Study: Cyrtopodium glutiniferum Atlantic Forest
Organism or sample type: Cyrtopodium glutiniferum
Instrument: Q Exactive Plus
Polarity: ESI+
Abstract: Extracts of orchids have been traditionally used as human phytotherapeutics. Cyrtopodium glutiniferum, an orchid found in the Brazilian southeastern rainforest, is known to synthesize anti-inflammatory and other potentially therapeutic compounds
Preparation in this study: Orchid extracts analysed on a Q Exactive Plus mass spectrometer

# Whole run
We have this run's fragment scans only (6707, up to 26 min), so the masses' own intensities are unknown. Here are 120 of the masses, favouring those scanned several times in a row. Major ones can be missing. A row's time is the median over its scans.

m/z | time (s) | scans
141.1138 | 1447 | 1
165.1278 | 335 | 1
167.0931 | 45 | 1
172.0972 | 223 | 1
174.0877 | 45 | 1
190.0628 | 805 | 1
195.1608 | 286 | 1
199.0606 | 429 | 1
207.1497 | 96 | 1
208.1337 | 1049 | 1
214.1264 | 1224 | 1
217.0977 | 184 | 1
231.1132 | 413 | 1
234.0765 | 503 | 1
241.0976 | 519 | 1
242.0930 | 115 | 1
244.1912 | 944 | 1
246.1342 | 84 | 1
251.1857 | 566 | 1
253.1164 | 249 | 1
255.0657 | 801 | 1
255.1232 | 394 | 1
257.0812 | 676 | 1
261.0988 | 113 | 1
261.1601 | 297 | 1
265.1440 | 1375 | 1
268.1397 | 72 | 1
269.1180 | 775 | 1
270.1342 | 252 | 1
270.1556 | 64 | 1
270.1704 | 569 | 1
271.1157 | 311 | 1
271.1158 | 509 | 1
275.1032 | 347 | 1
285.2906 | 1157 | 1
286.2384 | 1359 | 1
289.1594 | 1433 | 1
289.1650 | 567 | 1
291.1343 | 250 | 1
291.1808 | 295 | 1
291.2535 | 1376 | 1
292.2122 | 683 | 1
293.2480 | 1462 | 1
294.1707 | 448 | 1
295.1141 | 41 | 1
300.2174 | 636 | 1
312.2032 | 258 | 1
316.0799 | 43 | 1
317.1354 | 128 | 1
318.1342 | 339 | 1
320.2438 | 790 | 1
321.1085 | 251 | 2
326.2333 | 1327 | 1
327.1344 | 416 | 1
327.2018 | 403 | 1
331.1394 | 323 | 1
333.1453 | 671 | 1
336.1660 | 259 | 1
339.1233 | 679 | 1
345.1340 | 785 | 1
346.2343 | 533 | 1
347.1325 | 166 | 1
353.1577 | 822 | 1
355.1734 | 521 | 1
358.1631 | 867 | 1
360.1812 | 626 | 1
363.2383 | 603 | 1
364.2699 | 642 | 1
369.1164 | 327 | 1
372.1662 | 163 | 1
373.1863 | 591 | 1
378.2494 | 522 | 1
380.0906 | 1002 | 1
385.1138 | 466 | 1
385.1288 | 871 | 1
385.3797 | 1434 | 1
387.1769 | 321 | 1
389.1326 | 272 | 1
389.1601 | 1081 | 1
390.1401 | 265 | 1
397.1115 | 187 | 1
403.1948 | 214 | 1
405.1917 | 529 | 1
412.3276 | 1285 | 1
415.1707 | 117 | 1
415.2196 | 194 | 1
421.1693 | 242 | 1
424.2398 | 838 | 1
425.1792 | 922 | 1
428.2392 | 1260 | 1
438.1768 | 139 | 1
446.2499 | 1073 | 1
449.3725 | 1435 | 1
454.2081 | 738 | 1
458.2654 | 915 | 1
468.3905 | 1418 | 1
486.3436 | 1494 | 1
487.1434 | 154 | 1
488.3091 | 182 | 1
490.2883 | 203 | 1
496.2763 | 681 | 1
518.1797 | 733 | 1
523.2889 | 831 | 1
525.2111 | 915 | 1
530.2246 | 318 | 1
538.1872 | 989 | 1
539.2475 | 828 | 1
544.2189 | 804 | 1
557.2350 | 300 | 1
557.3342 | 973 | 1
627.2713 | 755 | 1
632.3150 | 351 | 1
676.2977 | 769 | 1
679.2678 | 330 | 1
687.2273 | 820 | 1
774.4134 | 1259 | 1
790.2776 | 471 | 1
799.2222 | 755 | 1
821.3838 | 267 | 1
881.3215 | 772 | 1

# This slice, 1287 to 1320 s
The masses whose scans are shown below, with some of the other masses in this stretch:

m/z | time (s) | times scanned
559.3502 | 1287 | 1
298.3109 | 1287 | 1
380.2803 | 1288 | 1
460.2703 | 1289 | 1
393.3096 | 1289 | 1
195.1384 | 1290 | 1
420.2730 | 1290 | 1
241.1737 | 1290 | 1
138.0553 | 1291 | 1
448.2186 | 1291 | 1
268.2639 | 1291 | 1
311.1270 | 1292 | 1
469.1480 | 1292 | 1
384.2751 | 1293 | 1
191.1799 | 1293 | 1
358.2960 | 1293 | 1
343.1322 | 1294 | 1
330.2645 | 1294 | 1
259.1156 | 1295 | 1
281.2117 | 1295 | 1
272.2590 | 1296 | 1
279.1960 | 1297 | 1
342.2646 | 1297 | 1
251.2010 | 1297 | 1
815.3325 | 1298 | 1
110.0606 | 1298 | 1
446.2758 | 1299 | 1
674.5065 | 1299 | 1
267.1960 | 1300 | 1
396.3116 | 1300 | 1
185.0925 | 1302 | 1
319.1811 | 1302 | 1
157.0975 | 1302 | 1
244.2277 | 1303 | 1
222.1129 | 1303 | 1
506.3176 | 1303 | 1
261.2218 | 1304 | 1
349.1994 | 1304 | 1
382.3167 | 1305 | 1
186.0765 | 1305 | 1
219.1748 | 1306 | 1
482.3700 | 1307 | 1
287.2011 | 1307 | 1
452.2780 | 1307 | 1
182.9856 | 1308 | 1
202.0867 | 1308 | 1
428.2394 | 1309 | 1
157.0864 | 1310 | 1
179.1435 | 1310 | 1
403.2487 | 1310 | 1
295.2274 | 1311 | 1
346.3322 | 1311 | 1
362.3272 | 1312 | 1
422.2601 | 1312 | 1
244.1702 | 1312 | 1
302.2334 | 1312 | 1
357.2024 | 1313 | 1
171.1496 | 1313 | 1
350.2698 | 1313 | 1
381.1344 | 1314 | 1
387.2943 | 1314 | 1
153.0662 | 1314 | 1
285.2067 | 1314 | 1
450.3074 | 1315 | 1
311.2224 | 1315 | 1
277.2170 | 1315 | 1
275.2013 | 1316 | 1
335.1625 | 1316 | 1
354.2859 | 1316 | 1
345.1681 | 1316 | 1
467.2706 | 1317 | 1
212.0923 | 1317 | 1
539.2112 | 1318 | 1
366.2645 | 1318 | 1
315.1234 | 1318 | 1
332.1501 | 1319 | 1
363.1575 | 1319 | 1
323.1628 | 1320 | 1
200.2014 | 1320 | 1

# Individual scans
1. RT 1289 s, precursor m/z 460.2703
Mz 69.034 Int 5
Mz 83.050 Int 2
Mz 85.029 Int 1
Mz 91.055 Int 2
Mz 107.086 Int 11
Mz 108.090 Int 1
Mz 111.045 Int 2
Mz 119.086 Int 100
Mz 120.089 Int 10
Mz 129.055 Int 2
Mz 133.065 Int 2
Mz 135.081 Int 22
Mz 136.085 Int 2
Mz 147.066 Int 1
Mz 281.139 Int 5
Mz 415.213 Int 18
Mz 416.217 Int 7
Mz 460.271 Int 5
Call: Neutral losses: C2H7N to 415.213. Candidate ion formulas, none certain: C26H38NO6+ 0.79. Under C26H38NO6+: fragments: 415.213 C24H31O6+, 135.081 C9H11O+, 119.086 C9H11+, 107.086 C8H11+, 69.034 C4H5O+.

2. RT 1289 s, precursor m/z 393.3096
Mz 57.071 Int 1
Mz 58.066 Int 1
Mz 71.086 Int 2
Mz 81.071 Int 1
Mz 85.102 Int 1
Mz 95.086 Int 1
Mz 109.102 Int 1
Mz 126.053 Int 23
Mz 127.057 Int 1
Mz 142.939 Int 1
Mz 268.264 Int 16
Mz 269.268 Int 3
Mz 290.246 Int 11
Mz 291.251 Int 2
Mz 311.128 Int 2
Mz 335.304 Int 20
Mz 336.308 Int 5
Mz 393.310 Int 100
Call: Likely Myristamidopropyl betaine, CCCCCCCCCCCCCC(=O)NCCC[N+](C)(C)CC(=O)[O-] or a close isomer (C21H42N2O3, [M+Na]+). Class: Carboxylic acids and derivatives.
Peak assignments: 393.310: C21H42N2NaO3+ (precursor); 335.304: C19H40N2NaO+ (loss of C2H2O2); 290.246: C17H33NNaO+; 268.264: C17H34NO+; 126.053: C4H9NNaO2+; 95.086: C7H11+; 71.086: C5H11+; 57.071: C4H9+

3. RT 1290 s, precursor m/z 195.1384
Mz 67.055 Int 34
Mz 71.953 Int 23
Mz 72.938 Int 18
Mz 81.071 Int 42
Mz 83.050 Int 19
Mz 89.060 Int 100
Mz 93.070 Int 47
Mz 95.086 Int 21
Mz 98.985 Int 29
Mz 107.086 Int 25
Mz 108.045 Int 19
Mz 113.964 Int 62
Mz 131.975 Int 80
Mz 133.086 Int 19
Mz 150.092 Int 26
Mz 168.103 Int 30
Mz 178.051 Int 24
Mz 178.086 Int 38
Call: Likely formula C12H18O2 ([M+H]+, ion C12H19O2+).

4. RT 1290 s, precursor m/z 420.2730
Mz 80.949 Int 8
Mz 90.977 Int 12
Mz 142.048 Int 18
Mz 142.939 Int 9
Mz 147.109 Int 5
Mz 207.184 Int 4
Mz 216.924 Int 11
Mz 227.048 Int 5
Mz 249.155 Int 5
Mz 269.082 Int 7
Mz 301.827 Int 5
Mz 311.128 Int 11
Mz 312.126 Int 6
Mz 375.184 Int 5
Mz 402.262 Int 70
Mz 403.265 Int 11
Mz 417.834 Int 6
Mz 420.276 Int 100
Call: Likely formula C22H39NO5 ([M+Na]+, ion C22H39NNaO5+).

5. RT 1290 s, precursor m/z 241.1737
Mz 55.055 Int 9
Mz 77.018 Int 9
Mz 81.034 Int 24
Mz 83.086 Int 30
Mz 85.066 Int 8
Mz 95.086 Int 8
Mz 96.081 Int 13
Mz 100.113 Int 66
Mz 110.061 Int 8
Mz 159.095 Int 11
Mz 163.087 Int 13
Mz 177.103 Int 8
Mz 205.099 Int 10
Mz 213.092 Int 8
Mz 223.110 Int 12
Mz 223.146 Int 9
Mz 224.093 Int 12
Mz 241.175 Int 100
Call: [M+H]+ of C13H24N2S, probably N,N'-Dicyclohexylthiourea, S=C(NC1CCCCC1)NC1CCCCC1.
Peak assignments: 241.175: C13H25N2S+ (precursor); 100.113: C6H14N+; 96.081: C6H10N+; 95.086: C7H11+; 83.086: C6H11+; 55.055: C4H7+
Possible structures for C13H24N2S [M+H]+ (probability): N,N'-Dicyclohexylthiourea, S=C(NC1CCCCC1)NC1CCCCC1 0.81; other 0.19

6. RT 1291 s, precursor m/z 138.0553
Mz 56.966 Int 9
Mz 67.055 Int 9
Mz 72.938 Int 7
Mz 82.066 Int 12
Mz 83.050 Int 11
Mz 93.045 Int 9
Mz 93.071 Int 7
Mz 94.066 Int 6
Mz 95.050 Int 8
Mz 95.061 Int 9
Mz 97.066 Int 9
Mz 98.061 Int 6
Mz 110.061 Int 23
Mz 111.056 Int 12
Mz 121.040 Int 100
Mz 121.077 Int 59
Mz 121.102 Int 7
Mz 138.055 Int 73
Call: Best ion formula, uncertain: C7H8NO2+. Much of the strong signal is not assigned to this ion.

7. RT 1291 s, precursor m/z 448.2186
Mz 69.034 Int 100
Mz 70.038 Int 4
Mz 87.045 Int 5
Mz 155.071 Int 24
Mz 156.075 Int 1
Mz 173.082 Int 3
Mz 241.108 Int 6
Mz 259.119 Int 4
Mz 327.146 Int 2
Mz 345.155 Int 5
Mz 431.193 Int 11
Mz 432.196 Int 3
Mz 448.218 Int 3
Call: Tentatively CC1CC(=O)OC(C)CC(=O)OC(C)CC(=O)OC(C)CC(=O)OC(C)CC(=O)O1 (C20H30O10, [M+NH4]+). Class: Carboxylic acids and derivatives.
Peak assignments: 448.218: C20H34NO10+ (precursor); 431.193: C20H31O10+ (loss of NH3); 259.119: C12H19O6+; 241.108: C12H17O5+; 155.071: C8H11O3+; 87.045: C4H7O2+; 69.034: C4H5O+
Possible structures for C20H30O10 [M+NH4]+ (probability): CC1CC(=O)OC(C)CC(=O)OC(C)CC(=O)OC(C)CC(=O)OC(C)CC(=O)O1 0.52; other 0.48

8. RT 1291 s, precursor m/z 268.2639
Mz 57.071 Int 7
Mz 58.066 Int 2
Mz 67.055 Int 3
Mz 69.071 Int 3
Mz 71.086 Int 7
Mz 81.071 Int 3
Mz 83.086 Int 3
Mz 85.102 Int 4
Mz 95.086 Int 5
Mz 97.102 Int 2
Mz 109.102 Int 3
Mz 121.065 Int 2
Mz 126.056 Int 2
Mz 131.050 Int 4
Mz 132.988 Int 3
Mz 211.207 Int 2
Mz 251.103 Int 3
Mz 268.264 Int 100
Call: Composition C17H34NO+; not identified further.
Peak assignments: 268.264: C17H34NO+ (precursor); 211.207: C14H27O+ (loss of C3H7N); 109.102: C8H13+; 97.102: C7H13+; 95.086: C7H11+; 85.102: C6H13+; 83.086: C6H11+; 81.071: C6H9+; 71.086: C5H11+; 69.071: C5H9+; 67.055: C5H7+; 58.066: C3H8N+; 57.071: C4H9+

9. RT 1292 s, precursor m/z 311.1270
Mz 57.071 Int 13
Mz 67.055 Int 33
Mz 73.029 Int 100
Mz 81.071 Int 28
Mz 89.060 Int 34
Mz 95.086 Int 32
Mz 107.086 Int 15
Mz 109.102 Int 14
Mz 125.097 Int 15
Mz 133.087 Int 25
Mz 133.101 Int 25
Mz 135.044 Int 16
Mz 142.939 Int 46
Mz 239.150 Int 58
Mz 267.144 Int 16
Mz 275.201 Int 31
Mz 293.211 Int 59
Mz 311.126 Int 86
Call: Fragments with one fitting formula: 133.087 C6H13O3+, 125.097 C8H13O+, 109.102 C8H13+, 107.086 C8H11+, 95.086 C7H11+, 89.060 C4H9O2+, 81.071 C6H9+, 73.029 C3H5O2+, 67.055 C5H7+, 57.071 C4H9+.

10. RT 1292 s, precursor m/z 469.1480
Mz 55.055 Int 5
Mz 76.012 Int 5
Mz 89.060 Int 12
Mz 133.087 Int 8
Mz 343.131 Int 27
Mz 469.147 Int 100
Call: Elutes with scan 7, and together they fit one molecule, C20H30O10, as [M+NH4]+ there and [M+K]+ here. The ion is then C20H30KO10+.

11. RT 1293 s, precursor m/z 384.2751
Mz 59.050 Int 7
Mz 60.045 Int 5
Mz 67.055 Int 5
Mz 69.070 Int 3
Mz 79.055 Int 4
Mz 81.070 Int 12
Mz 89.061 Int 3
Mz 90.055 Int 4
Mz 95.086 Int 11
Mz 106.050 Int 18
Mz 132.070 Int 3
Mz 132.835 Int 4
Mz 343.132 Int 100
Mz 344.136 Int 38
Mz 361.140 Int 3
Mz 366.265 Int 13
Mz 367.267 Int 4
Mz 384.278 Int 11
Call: Best ion formula, uncertain: C21H38NO5+. Much of the strong signal is not assigned to this ion.

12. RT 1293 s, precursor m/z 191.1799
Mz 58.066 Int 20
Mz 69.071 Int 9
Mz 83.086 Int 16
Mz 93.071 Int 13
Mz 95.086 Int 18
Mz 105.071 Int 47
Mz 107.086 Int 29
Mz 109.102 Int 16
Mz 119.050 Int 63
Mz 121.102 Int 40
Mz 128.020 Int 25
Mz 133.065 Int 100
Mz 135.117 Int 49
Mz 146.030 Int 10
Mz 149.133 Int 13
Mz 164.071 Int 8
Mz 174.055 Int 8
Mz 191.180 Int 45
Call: Best ion formula, uncertain: C14H23+.
Peak assignments: 191.180: C14H23+ (precursor); 149.133: C11H17+ (loss of C3H6); 135.117: C10H15+ (loss of C4H8); 121.102: C9H13+ (loss of C5H10); 109.102: C8H13+ (loss of C6H10); 107.086: C8H11+ (loss of C6H12); 105.071: C8H9+ (loss of C6H14); 95.086: C7H11+ (loss of C7H12); 93.071: C7H9+ (loss of C7H14); 83.086: C6H11+; 69.071: C5H9+

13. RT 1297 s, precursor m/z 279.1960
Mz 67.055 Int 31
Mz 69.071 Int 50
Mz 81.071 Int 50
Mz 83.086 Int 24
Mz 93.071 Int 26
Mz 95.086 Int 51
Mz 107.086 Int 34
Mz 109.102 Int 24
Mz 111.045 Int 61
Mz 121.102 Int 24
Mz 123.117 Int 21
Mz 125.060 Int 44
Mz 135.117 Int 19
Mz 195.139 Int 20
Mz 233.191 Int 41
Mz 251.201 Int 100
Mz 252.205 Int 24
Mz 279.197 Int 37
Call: Composition C17H27O3+; not identified further.
Peak assignments: 279.197: C17H27O3+ (precursor); 251.201: C16H27O2+ (loss of CO); 233.191: C16H25O+ (loss of CH2O2); 195.139: C12H19O2+ (loss of C5H8O); 135.117: C10H15+; 125.060: C7H9O2+; 123.117: C9H15+; 121.102: C9H13+; 111.045: C6H7O2+; 109.102: C8H13+; 107.086: C8H11+; 95.086: C7H11+; 93.071: C7H9+; 83.086: C6H11+; 81.071: C6H9+; 69.071: C5H9+; 67.055: C5H7+

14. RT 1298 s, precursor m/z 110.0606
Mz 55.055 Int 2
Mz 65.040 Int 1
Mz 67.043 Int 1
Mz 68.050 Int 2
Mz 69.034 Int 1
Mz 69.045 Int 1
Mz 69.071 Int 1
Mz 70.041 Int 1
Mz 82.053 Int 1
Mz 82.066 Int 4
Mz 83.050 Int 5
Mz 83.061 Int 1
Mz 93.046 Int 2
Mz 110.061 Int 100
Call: Composition C6H8NO+; not identified further.
Peak assignments: 110.061: C6H8NO+ (precursor); 83.050: C5H7O+ (loss of HCN); 82.066: C5H8N+ (loss of CO); 69.034: C4H5O+ (loss of C2H3N); 68.050: C4H6N+ (loss of C2H2O); 65.040: C5H5+ (loss of CH3NO); 55.055: C4H7+ (loss of C2HNO)

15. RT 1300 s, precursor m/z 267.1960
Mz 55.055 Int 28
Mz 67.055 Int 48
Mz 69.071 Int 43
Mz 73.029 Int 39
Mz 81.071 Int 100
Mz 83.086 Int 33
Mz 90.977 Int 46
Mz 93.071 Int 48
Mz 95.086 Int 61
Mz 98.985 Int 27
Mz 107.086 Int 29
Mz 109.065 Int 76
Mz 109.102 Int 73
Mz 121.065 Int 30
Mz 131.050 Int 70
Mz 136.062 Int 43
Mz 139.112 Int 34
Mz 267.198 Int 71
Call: Composition C16H27O3+; not identified further.
Peak assignments: 267.198: C16H27O3+ (precursor); 139.112: C9H15O+; 131.050: C9H7O+; 121.065: C8H9O+; 109.102: C8H13+; 109.065: C7H9O+; 107.086: C8H11+; 95.086: C7H11+; 93.071: C7H9+; 83.086: C6H11+; 81.071: C6H9+; 73.029: C3H5O2+; 69.071: C5H9+; 67.055: C5H7+; 55.055: C4H7+

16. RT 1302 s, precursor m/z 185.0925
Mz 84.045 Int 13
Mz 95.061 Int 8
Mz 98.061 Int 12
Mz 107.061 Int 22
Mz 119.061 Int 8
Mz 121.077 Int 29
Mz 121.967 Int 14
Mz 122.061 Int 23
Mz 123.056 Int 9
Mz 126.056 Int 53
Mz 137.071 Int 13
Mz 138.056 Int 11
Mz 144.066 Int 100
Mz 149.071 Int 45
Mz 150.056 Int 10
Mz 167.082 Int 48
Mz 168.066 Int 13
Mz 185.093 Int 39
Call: Composition C8H13N2O3+; not identified further.
Peak assignments: 185.093: C8H13N2O3+ (precursor); 168.066: C8H10NO3+ (loss of NH3); 167.082: C8H11N2O2+ (loss of H2O); 150.056: C8H8NO2+ (loss of H2O + NH3); 149.071: C8H9N2O+ (loss of 2 H2O); 144.066: C6H10NO3+ (loss of C2H3N); 138.056: C7H8NO2+ (loss of CH5NO); 137.071: C7H9N2O+ (loss of CH4O2); 126.056: C6H8NO2+ (loss of C2H5NO); 123.056: C6H7N2O+ (loss of C2H6O2); 122.061: C7H8NO+ (loss of CH5NO2); 121.077: C7H9N2+ (loss of CH2O2 + H2O); 119.061: C7H7N2+; 107.061: C6H7N2+ (loss of C2H6O3); 98.061: C5H8NO+ (loss of C3H5NO2); 95.061: C5H7N2+ (loss of C3H6O3); 84.045: C4H6NO+

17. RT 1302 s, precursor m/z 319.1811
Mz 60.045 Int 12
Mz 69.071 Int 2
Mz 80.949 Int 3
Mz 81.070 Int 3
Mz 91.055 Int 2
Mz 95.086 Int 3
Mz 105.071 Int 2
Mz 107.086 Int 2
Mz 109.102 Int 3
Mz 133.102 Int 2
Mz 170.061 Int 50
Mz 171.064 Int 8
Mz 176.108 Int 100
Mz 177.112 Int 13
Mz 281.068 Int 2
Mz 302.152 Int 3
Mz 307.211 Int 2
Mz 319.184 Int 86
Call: Best ion formula, uncertain: C21H23N2O+.
Peak assignments: 319.184: C21H23N2O+ (precursor); 176.108: C11H14NO+; 170.061: C11H8NO+; 60.045: C2H6NO+

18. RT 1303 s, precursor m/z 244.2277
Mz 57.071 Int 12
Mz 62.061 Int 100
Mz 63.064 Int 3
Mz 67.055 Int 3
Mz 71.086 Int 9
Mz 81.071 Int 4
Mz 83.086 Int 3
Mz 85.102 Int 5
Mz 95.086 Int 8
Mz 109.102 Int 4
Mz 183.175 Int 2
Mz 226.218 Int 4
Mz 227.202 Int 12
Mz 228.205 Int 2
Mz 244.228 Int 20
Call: [M+H]+ of C14H29NO2: N-lauroylethanolamine, CCCCCCCCCCCC(=O)NCCO, or an isomer much like it.
Peak assignments: 244.228: C14H30NO2+ (precursor); 227.202: C14H27O2+ (loss of NH3); 95.086: C7H11+; 85.102: C6H13+; 71.086: C5H11+; 62.061: C2H8NO+; 57.071: C4H9+

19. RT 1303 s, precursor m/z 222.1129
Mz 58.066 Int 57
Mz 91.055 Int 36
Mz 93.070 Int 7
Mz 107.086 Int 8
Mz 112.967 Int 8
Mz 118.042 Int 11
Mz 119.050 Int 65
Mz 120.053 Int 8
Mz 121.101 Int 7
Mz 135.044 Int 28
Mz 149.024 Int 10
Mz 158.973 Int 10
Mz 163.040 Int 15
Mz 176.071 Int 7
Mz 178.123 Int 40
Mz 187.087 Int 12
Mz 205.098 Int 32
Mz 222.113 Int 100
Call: Composition C12H16NO3+; not identified further.
Peak assignments: 222.113: C12H16NO3+ (precursor); 178.123: C11H16NO+ (loss of CO2); 176.071: C10H10NO2+ (loss of C2H6O); 163.040: C9H7O3+ (loss of C3H9N); 149.024: C8H5O3+ (loss of C4H11N); 135.044: C8H7O2+ (loss of C4H9NO); 121.101: C9H13+; 119.050: C8H7O+; 118.042: C8H6O+•; 107.086: C8H11+; 93.070: C7H9+; 91.055: C7H7+; 58.066: C3H8N+

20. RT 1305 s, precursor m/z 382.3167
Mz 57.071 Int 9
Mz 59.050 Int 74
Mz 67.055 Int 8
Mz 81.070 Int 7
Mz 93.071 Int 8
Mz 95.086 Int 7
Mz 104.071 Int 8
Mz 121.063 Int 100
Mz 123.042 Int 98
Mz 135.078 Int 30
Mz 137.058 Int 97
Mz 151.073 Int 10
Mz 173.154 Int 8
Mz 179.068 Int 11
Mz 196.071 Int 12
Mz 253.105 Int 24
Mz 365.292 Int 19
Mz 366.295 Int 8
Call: Neutral losses: NH3 to 365.292. Fragments with one fitting formula: 173.154 C10H21O2+, 104.071 C4H10NO2+, 95.086 C7H11+, 93.071 C7H9+, 81.070 C6H9+.

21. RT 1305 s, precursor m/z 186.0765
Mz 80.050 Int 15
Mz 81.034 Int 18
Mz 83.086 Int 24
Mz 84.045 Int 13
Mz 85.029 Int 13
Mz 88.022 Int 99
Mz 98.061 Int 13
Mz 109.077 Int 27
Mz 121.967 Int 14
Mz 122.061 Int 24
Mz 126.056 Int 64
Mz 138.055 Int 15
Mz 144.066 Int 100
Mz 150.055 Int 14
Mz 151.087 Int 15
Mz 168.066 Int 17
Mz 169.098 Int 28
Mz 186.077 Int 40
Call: Composition C8H12NO4+; not identified further.
Peak assignments: 186.077: C8H12NO4+ (precursor); 168.066: C8H10NO3+ (loss of H2O); 150.055: C8H8NO2+ (loss of 2 H2O); 144.066: C6H10NO3+ (loss of C2H2O); 138.055: C7H8NO2+ (loss of CH4O2); 126.056: C6H8NO2+ (loss of C2H4O2); 122.061: C7H8NO+ (loss of CH2O2 + H2O); 98.061: C5H8NO+ (loss of C3H4O3); 85.029: C4H5O2+; 84.045: C4H6NO+; 83.086: C6H11+; 81.034: C5H5O+; 80.050: C5H6N+
Possible structures (probability): N-Acetyl-D-Mannosamine, CC(=O)NC(C=O)C(O)C(O)C(O)CO as [M+H-2H2O]+ 0.22; 2-Acetamidoglucal, CC(=O)NC1=COC(CO)C(O)C1O as [M+H-H2O]+ 0.06; CC(=O)NC1C2OCC(O2)C(O)C1O as [M+H-H2O]+ 0.04; other 0.68

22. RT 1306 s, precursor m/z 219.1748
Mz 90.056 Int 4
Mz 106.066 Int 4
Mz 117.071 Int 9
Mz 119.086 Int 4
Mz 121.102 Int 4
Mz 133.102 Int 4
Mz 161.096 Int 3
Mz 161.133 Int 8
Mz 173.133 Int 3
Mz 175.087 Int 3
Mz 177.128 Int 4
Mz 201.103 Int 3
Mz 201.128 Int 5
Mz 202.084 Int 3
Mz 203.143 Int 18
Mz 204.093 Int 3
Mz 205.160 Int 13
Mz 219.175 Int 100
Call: Composition C15H23O+; not identified further.
Peak assignments: 219.175: C15H23O+ (precursor); 205.160: C14H21O+ (loss of CH2); 203.143: C14H19O+ (loss of CH4); 177.128: C12H17O+ (loss of C3H6); 173.133: C13H17+ (loss of C2H6O); 161.133: C12H17+ (loss of C3H6O); 161.096: C11H13O+ (loss of C4H10); 133.102: C10H13+ (loss of C5H10O); 121.102: C9H13+ (loss of C6H10O); 119.086: C9H11+; 117.071: C9H9+
Possible structures for C15H24O2 [M+H-H2O]+ (probability): 3,5-Di-tert-butyl-4-hydroxybenzyl alcohol, CC(C)(C)c1cc(CO)cc(C(C)(C)C)c1O 0.07; 2,6-di-tert-butyl-4-methoxyphenol, COc1cc(C(C)(C)C)c(O)c(C(C)(C)C)c1 0.04; other 0.89

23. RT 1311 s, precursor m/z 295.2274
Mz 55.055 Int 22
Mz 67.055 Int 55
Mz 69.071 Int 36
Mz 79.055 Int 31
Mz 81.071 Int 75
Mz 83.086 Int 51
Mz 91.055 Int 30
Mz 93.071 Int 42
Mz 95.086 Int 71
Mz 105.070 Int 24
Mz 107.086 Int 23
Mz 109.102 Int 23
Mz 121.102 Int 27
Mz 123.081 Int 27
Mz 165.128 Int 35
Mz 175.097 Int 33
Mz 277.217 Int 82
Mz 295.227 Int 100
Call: Composition C18H31O3+; not identified further.
Peak assignments: 295.227: C18H31O3+ (precursor); 277.217: C18H29O2+ (loss of H2O); 165.128: C11H17O+; 123.081: C8H11O+; 121.102: C9H13+; 109.102: C8H13+; 107.086: C8H11+; 105.070: C8H9+; 95.086: C7H11+; 93.071: C7H9+; 91.055: C7H7+; 83.086: C6H11+; 81.071: C6H9+; 79.055: C6H7+; 69.071: C5H9+; 67.055: C5H7+; 55.055: C4H7+

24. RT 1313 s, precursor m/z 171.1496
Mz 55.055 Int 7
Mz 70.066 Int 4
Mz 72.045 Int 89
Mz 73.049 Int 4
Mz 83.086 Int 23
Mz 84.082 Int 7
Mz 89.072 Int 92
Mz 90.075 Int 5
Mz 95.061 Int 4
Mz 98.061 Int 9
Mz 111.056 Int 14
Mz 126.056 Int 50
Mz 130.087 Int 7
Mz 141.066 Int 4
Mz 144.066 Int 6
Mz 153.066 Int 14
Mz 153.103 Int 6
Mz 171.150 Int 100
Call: Likely formula C9H18N2O ([M+H]+, ion C9H19N2O+).
Peak assignments: 171.150: C9H19N2O+ (precursor); 98.061: C5H8NO+ (loss of C4H11N); 89.072: C3H9N2O+ (loss of C6H10); 84.082: C5H10N+ (loss of C4H9NO); 83.086: C6H11+ (loss of C3H8N2O); 72.045: C3H6NO+ (loss of C6H13N); 70.066: C4H8N+; 55.055: C4H7+
Possible structures for C9H18N2O [M+H]+ (probability): 3-Cyclohexyl-1,1-dimethylurea, CN(C)C(=O)NC1CCCCC1 0.20; other 0.80

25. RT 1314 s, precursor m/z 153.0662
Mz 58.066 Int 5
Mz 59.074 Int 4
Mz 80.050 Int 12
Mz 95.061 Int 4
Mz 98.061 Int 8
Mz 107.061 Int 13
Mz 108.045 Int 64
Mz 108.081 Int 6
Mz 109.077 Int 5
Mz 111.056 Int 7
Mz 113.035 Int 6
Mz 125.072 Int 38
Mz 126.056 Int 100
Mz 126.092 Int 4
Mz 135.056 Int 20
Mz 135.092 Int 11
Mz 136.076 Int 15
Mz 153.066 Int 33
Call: Composition C7H9N2O2+; not identified further.
Peak assignments: 153.066: C7H9N2O2+ (precursor); 135.056: C7H7N2O+ (loss of H2O); 126.056: C6H8NO2+ (loss of HCN); 125.072: C6H9N2O+ (loss of CO); 113.035: C4H5N2O2+ (loss of C3H4); 111.056: C5H7N2O+ (loss of C2H2O); 109.077: C6H9N2+ (loss of CO2); 108.045: C6H6NO+ (loss of CH3NO); 107.061: C6H7N2+ (loss of CH2O2); 98.061: C5H8NO+ (loss of C2HNO); 95.061: C5H7N2+ (loss of C2H2O2); 80.050: C5H6N+ (loss of C2H3NO2)

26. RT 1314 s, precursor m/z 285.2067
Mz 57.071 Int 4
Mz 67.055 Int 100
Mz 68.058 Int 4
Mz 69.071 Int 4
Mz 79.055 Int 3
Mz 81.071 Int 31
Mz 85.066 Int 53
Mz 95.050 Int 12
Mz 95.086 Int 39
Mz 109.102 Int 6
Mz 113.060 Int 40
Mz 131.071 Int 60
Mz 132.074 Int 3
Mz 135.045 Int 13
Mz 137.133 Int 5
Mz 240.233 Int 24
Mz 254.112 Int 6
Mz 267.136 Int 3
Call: Composition C16H29O4+; not identified further.
Peak assignments: 137.133: C10H17+; 135.045: C8H7O2+; 131.071: C6H11O3+; 113.060: C6H9O2+; 109.102: C8H13+; 95.086: C7H11+; 95.050: C6H7O+; 85.066: C5H9O+; 81.071: C6H9+; 67.055: C5H7+; 57.071: C4H9+

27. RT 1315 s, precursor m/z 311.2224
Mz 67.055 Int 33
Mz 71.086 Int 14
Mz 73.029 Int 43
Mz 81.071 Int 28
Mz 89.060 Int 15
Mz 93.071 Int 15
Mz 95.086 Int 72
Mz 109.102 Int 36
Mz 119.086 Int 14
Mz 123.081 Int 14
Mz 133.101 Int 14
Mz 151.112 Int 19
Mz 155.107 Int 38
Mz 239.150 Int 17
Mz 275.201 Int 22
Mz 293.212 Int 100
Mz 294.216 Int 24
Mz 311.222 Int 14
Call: Composition C18H31O4+; not identified further.
Peak assignments: 311.222: C18H31O4+ (precursor); 293.212: C18H29O3+ (loss of H2O); 275.201: C18H27O2+ (loss of 2 H2O); 155.107: C9H15O2+; 151.112: C10H15O+; 133.101: C10H13+; 123.081: C8H11O+; 119.086: C9H11+; 109.102: C8H13+; 95.086: C7H11+; 93.071: C7H9+; 81.071: C6H9+; 73.029: C3H5O2+; 71.086: C5H11+; 67.055: C5H7+

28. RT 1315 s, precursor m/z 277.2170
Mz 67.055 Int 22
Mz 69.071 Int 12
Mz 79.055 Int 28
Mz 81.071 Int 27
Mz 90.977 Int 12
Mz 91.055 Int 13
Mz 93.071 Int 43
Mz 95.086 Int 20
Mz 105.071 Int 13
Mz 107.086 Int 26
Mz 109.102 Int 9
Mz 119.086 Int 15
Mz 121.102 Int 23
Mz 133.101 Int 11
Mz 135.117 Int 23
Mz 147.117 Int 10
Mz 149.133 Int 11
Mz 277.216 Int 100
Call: Composition C18H29O2+; not identified further.
Peak assignments: 277.216: C18H29O2+ (precursor); 149.133: C11H17+; 147.117: C11H15+; 135.117: C10H15+; 133.101: C10H13+; 121.102: C9H13+; 119.086: C9H11+; 109.102: C8H13+; 107.086: C8H11+; 105.071: C8H9+; 95.086: C7H11+; 93.071: C7H9+; 91.055: C7H7+; 81.071: C6H9+; 79.055: C6H7+; 69.071: C5H9+; 67.055: C5H7+

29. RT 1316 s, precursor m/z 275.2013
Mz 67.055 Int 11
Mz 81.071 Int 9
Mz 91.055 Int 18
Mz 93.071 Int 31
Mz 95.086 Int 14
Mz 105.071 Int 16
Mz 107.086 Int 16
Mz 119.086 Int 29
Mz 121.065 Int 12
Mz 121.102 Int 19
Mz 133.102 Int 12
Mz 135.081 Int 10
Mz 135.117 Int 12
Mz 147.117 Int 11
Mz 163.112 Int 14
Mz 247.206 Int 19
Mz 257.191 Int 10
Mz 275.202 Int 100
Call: Composition C18H27O2+; not identified further.
Peak assignments: 275.202: C18H27O2+ (precursor); 257.191: C18H25O+ (loss of H2O); 163.112: C11H15O+; 147.117: C11H15+; 135.117: C10H15+; 135.081: C9H11O+; 133.102: C10H13+; 121.102: C9H13+; 121.065: C8H9O+; 119.086: C9H11+; 107.086: C8H11+; 105.071: C8H9+; 95.086: C7H11+; 93.071: C7H9+; 91.055: C7H7+; 81.071: C6H9+; 67.055: C5H7+

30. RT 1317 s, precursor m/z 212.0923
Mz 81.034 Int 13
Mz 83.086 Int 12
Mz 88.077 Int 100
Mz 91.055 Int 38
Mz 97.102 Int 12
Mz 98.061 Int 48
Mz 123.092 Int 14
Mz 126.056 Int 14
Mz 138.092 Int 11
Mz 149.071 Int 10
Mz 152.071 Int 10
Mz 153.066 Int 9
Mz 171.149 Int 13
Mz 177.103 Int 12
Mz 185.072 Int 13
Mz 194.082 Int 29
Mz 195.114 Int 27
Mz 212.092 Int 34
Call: Composition C10H14NO4+; not identified further.
Peak assignments: 212.092: C10H14NO4+ (precursor); 194.082: C10H12NO3+ (loss of H2O); 152.071: C8H10NO2+ (loss of C2H4O2); 138.092: C8H12NO+ (loss of C2H2O3); 126.056: C6H8NO2+ (loss of C4H6O2); 98.061: C5H8NO+; 97.102: C7H13+; 91.055: C7H7+; 88.077: C4H10NO+; 83.086: C6H11+; 81.034: C5H5O+

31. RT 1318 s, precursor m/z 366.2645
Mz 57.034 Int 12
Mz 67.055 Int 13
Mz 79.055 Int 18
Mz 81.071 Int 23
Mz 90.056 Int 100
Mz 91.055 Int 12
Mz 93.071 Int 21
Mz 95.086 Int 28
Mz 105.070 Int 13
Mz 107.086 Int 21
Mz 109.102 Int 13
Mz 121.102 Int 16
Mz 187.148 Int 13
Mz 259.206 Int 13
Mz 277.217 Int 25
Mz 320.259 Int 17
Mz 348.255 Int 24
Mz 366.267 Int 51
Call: Level 3: related to FA 17:2 amide of alanine, with +CO (+27.9949 Da). That gives C21H35NO4 ([M+H]+). The scaffold is a hypothesis.
Peak assignments: 366.267: C21H36NO4+ (precursor); 320.259: C20H34NO2+ (loss of CH2O2); 277.217: C18H29O2+ (loss of C3H7NO2); 259.206: C18H27O+; 121.102: C9H13+; 109.102: C8H13+; 107.086: C8H11+; 105.070: C8H9+; 95.086: C7H11+; 93.071: C7H9+; 91.055: C7H7+; 90.056: C3H8NO2+; 81.071: C6H9+; 79.055: C6H7+; 67.055: C5H7+

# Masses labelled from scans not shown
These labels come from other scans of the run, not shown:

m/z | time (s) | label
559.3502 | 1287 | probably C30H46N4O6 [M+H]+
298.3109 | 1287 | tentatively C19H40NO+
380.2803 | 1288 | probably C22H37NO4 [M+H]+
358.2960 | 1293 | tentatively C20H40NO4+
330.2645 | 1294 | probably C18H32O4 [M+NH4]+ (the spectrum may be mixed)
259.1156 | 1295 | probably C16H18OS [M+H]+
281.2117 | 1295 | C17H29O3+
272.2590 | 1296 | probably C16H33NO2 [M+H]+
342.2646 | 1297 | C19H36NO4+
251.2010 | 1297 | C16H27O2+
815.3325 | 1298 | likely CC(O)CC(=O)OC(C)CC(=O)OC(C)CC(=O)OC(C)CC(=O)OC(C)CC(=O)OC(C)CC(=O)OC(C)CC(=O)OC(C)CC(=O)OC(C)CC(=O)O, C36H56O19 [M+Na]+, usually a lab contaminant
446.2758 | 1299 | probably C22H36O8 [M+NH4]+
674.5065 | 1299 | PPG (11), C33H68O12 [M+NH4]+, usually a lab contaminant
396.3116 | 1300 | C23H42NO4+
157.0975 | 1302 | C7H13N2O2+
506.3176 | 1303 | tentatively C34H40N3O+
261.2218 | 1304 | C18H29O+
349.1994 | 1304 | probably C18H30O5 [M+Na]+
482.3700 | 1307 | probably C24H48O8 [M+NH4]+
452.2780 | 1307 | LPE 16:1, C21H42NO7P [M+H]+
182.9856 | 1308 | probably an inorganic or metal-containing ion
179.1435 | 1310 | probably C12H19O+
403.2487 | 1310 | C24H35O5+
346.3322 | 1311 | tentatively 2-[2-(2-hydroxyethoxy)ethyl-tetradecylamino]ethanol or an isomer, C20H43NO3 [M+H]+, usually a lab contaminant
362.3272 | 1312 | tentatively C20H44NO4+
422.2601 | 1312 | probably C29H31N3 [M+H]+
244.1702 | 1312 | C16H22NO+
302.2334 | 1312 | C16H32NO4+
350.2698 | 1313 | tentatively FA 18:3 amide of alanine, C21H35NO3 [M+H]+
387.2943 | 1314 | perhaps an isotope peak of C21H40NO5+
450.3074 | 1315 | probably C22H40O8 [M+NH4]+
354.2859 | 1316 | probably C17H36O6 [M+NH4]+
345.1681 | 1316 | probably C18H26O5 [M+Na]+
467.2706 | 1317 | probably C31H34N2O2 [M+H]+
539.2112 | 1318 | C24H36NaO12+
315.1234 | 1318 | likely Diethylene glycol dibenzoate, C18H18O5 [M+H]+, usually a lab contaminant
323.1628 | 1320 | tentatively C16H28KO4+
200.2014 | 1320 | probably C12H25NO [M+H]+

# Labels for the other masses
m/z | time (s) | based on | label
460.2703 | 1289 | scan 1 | no label
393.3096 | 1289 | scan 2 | likely Myristamidopropyl betaine or an isomer, C21H42N2O3 [M+Na]+, usually a lab contaminant
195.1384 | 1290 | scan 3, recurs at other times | probably C12H18O2 [M+H]+ (perhaps background, or a peak's tail)
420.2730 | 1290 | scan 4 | probably C22H39NO5 [M+Na]+
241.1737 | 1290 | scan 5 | likely N,N'-Dicyclohexylthiourea, C13H24N2S [M+H]+, usually a lab contaminant
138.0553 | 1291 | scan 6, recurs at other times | tentatively C7H8NO2+ (the spectrum may be mixed) (perhaps background, or a peak's tail)
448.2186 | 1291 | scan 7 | tentatively CC1CC(=O)OC(C)CC(=O)OC(C)CC(=O)OC(C)CC(=O)OC(C)CC(=O)O1, C20H30O10 [M+NH4]+, usually a lab contaminant
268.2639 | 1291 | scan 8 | C17H34NO+
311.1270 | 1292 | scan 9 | no label
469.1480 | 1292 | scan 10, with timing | probably [M+K]+ of the molecule that gives 448.2186 (C20H30O10), usually a lab contaminant
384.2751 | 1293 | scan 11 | tentatively C21H38NO5+ (the spectrum may be mixed)
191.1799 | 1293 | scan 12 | tentatively C14H23+
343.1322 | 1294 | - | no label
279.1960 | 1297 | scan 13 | C17H27O3+
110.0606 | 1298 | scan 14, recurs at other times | C6H8NO+ (perhaps background, or a peak's tail)
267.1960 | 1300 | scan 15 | C16H27O3+
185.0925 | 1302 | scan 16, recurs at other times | C8H13N2O3+ (perhaps background, or a peak's tail)
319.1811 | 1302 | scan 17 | tentatively C21H23N2O+
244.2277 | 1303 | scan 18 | N-lauroylethanolamine or an isomer, C14H29NO2 [M+H]+
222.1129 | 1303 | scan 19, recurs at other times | C12H16NO3+ (perhaps background, or a peak's tail)
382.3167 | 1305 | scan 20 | no label
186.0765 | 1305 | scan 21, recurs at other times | C8H12NO4+ (perhaps background, or a peak's tail)
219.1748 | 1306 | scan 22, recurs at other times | C15H23O+ (perhaps background, or a peak's tail)
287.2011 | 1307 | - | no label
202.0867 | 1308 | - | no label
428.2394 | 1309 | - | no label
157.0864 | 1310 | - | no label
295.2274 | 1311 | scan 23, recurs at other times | C18H31O3+ (perhaps background, or a peak's tail)
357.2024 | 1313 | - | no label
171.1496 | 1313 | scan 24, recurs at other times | probably C9H18N2O [M+H]+ (perhaps background, or a peak's tail)
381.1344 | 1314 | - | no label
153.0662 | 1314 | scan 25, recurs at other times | C7H9N2O2+ (perhaps background, or a peak's tail)
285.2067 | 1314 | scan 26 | C16H29O4+
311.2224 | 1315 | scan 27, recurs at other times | C18H31O4+ (perhaps background, or a peak's tail)
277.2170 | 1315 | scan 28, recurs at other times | C18H29O2+ (perhaps background, or a peak's tail)
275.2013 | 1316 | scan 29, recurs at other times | C18H27O2+ (perhaps background, or a peak's tail)
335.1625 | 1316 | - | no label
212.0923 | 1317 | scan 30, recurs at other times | C10H14NO4+ (perhaps background, or a peak's tail)
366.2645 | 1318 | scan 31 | probably C21H35NO4 [M+H]+
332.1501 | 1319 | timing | probably [M+NH4]+ of the molecule that gives 315.1234 (likely Diethylene glycol dibenzoate), usually a lab contaminant
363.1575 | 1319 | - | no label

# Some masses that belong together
- At 1291 s, 2 masses probably come from one molecule, tentatively CC1CC(=O)OC(C)CC(=O)OC(C)CC(=O)OC(C)CC(=O)OC(C)CC(=O)O1 (C20H30O10), usually a lab contaminant: 448.2186 [M+NH4]+ and 469.1480 [M+K]+.
- At 1318 s, 2 masses probably come from one molecule, likely Diethylene glycol dibenzoate (C18H18O5), usually a lab contaminant: 315.1234 [M+H]+ and 332.1501 [M+NH4]+.